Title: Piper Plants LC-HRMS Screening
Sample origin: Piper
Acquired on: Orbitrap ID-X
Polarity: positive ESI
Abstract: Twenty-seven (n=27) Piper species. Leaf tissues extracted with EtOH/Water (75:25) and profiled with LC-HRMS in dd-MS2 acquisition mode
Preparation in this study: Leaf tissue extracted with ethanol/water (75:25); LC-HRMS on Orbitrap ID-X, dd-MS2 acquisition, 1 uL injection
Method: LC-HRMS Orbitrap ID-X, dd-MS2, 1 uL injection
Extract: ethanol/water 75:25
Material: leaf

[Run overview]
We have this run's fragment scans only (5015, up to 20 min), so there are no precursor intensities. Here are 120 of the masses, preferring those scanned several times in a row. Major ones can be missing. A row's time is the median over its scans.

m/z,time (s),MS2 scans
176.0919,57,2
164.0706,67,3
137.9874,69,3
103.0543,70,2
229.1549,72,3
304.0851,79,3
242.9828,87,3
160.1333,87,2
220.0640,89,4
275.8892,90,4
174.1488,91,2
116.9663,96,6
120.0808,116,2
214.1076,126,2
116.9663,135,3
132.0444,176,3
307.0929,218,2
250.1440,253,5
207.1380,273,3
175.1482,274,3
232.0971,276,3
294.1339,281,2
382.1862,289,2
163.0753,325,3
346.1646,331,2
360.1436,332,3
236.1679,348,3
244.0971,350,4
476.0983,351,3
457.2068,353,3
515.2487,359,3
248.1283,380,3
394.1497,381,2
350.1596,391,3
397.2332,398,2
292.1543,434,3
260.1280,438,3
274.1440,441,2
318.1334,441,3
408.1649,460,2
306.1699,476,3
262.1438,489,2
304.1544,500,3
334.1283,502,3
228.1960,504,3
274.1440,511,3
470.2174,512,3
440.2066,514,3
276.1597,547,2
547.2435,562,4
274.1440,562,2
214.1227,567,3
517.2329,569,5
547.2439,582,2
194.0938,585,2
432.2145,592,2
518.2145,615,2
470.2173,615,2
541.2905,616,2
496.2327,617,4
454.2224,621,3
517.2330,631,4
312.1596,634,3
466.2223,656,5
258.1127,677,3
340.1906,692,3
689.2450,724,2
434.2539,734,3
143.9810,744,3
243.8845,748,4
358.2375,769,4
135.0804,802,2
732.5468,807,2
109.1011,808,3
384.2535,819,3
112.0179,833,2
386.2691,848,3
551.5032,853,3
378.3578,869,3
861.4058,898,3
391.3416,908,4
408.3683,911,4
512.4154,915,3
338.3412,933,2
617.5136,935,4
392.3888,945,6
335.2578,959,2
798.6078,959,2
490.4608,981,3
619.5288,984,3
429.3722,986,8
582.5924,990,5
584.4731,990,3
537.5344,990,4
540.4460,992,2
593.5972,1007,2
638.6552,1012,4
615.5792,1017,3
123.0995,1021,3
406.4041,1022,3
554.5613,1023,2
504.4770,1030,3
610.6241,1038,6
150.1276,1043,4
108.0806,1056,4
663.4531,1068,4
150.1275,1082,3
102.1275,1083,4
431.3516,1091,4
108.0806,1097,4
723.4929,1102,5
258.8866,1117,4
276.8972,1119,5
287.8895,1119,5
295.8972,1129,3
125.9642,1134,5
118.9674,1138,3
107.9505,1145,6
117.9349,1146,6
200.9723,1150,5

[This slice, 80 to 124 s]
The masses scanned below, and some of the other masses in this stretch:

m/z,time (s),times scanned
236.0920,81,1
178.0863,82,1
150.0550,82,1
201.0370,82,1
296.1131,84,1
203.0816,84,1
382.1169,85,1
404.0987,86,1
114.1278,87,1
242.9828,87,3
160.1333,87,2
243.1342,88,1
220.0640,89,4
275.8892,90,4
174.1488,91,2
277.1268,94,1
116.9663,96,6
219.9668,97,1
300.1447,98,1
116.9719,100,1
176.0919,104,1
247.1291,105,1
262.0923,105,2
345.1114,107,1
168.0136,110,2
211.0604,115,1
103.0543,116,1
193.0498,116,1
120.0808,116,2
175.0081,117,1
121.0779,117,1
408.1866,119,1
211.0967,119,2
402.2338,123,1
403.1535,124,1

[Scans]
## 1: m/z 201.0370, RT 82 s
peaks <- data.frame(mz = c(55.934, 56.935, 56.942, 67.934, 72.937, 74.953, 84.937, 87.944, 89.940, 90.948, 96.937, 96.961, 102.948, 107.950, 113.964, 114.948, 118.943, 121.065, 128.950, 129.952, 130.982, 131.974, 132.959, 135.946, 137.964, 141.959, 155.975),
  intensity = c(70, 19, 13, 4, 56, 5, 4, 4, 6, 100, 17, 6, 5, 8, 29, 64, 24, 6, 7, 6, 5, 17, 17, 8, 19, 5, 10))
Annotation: Reads as inorganic or metal-containing ion.

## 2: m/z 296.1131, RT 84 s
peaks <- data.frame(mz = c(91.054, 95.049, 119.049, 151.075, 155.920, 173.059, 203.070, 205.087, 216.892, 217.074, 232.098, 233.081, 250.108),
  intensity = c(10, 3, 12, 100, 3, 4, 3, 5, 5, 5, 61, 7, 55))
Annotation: The ion is C14H18NO6+.
Peak formulas, by exact mass:
- 91.054 C7H7+
- 119.049 C8H7O+
- 151.075 C9H11O2+
- 233.081 C13H13O4+

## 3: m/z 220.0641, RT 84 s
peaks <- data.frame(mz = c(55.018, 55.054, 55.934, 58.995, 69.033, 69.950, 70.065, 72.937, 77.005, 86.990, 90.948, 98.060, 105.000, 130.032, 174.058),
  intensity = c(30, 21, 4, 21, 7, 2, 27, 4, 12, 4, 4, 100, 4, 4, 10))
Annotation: The ion is C8H14NO4S+.
Peak formulas, by exact mass:
- 55.018 C3H3O+
- 55.054 C4H7+
- 58.995 C2H3S+
- 69.033 C4H5O+
- 70.065 C4H8N+
- 77.005 C2H5OS+
- 86.990 C3H3OS+
- 98.060 C5H8NO+
- 105.000 C3H5O2S+
- 130.032 C5H8NOS+
- 174.058 C7H12NO2S+

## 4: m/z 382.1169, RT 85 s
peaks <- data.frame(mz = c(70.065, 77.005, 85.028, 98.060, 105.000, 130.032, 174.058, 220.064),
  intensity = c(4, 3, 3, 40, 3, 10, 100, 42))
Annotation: Ion formula probably C14H24NO9S+.
Peak formulas, by exact mass:
- 70.065 C4H8N+
- 98.060 C5H8NO+
- 130.032 C5H8NOS+
- 174.058 C7H12NO2S+
- 220.064 C8H14NO4S+

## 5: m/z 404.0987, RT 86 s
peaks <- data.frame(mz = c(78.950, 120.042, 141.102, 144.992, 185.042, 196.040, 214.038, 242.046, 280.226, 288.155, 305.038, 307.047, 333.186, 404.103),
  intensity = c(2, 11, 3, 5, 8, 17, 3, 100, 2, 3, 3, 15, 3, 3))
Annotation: Ion formula probably C14H23NNaO9S+.
Peak formulas, by exact mass:
- 120.042 C5H7NNaO+
- 144.992 C3H6NaO3S+
- 196.040 C7H11NNaO2S+
- 242.046 C8H13NNaO4S+
- 307.047 C11H15O8S+

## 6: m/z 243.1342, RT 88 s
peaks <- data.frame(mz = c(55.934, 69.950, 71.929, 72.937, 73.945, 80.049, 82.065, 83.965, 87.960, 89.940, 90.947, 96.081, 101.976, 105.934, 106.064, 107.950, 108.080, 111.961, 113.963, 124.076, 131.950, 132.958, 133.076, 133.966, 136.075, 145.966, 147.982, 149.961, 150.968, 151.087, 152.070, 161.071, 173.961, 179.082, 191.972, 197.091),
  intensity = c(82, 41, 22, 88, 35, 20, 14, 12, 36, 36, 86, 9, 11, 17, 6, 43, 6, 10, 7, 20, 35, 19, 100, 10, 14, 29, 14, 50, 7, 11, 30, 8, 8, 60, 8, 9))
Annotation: Ion formula probably C11H19N2O4+. Much of the strong signal is not assigned to this ion.

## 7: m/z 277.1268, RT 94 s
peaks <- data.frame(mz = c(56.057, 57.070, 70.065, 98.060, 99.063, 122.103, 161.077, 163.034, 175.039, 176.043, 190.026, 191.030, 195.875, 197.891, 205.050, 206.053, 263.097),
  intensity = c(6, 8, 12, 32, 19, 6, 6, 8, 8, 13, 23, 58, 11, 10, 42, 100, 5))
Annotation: The ion is C15H18NO4+. What was isolated is the M+1 isotope of that ion.

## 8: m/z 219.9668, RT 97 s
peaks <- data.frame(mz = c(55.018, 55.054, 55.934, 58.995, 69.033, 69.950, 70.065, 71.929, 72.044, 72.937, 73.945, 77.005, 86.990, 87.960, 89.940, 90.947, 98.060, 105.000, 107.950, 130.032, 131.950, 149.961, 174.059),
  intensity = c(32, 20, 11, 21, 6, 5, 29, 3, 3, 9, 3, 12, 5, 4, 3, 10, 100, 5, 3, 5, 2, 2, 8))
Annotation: No formula scored well. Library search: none.

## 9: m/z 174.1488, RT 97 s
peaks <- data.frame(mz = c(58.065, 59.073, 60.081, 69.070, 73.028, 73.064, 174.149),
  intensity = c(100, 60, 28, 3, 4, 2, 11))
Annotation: The ion is C9H20NO2+. Likely class: Carboxylic acids and derivatives.
Peak formulas, by exact mass:
- 58.065 C3H8N+
- 60.081 C3H10N+
- 73.028 C3H5O2+
- 174.149 C9H20NO2+ (precursor)

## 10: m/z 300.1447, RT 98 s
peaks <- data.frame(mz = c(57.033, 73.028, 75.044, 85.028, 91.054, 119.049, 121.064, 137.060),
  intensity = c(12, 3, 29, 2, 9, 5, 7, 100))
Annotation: The ion is C14H22NO6+.
Peak formulas, by exact mass:
- 57.033 C3H5O+
- 75.044 C3H7O2+
- 91.054 C7H7+
- 119.049 C8H7O+
- 121.064 C8H9O+
- 137.060 C8H9O2+

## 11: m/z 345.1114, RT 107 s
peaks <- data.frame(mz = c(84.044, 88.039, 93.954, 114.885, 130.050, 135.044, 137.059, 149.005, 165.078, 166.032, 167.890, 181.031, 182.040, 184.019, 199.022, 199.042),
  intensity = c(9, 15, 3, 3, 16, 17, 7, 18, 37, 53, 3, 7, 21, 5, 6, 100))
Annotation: Ranked ion formulas (unconfirmed): C14H21N2O6S+ 0.71. If right, neutral C14H20N2O6S, [M+H]+. If C14H21N2O6S+: assigned ions: 199.042 C9H11O3S+, 199.022 C12H7OS+, 181.031 C9H9O2S+, 166.032 C8H8NOS+, 149.005 C8H5OS+, 137.059 C8H9O2+, 135.044 C8H7O2+, 130.050 C5H8NO3+, 88.039 C3H6NO2+, 84.044 C4H6NO+. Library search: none.

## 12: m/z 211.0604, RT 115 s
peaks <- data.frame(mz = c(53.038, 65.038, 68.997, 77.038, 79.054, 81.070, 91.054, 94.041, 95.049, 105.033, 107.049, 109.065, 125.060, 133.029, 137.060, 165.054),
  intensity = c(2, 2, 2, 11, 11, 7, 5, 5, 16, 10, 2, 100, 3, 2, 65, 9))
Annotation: Likely formula C10H10O5 ([M+H]+, ion C10H11O5+).
Peak formulas, by exact mass:
- 77.038 C6H5+
- 79.054 C6H7+
- 81.070 C6H9+
- 91.054 C7H7+
- 95.049 C6H7O+
- 105.033 C7H5O+
- 109.065 C7H9O+
- 137.060 C8H9O2+
- 165.054 C9H9O3+

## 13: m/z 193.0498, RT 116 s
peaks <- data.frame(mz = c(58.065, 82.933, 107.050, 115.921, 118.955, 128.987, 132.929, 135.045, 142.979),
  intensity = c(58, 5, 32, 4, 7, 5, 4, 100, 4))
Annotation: The ion is C10H9O4+. This scan alone may not settle the call.

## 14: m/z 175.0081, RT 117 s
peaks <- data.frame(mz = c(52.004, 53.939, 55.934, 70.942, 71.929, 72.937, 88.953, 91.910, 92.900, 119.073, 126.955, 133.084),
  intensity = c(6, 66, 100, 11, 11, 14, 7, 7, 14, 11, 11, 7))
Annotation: Reads as inorganic or metal-containing ion.

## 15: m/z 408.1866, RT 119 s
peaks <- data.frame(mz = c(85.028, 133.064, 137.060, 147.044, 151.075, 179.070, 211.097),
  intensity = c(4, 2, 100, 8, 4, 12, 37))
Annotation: Likely formula C17H26O10 ([M+NH4]+, ion C17H30NO10+).
Peak formulas, by exact mass:
- 85.028 C4H5O2+
- 137.060 C8H9O2+
- 147.044 C9H7O2+
- 179.070 C10H11O3+
- 211.097 C11H15O4+

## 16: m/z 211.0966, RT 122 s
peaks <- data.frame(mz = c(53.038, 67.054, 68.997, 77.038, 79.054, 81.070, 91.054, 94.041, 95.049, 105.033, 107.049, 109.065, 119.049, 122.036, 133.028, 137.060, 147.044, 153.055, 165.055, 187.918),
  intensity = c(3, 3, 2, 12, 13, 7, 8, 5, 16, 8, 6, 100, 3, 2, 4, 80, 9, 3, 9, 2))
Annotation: The ion is C11H15O4+.
Peak formulas, by exact mass:
- 77.038 C6H5+
- 79.054 C6H7+
- 81.070 C6H9+
- 91.054 C7H7+
- 95.049 C6H7O+
- 105.033 C7H5O+
- 107.049 C7H7O+
- 109.065 C7H9O+
- 137.060 C8H9O2+
- 147.044 C9H7O2+
- 165.055 C9H9O3+

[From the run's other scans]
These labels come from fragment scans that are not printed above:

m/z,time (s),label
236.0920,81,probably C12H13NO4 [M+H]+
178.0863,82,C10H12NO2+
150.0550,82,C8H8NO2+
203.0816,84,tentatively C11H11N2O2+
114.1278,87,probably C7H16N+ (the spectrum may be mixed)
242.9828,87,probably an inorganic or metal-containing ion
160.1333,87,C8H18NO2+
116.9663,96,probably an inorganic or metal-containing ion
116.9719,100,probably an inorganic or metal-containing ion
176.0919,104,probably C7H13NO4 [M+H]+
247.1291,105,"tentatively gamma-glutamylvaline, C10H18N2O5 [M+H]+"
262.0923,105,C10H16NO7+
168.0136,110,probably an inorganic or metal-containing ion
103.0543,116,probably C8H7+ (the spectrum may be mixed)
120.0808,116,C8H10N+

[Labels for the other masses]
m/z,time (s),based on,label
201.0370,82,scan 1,probably an inorganic or metal-containing ion
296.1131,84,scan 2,C14H18NO6+
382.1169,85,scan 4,tentatively C14H24NO9S+
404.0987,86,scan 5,tentatively C14H23NNaO9S+
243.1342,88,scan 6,tentatively C11H19N2O4+ (the spectrum may be mixed)
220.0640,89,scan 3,C8H14NO4S+
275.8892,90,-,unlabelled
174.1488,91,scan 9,C9H20NO2+
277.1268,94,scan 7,perhaps an isotope peak of C15H18NO4+
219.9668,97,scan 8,unlabelled
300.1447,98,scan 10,C14H22NO6+
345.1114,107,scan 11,unlabelled
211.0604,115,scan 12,probably C10H10O5 [M+H]+
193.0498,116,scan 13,probably C10H9O4+
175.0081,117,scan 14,probably an inorganic or metal-containing ion
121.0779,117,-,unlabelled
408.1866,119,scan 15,probably C17H26O10 [M+NH4]+
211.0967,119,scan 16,C11H15O4+
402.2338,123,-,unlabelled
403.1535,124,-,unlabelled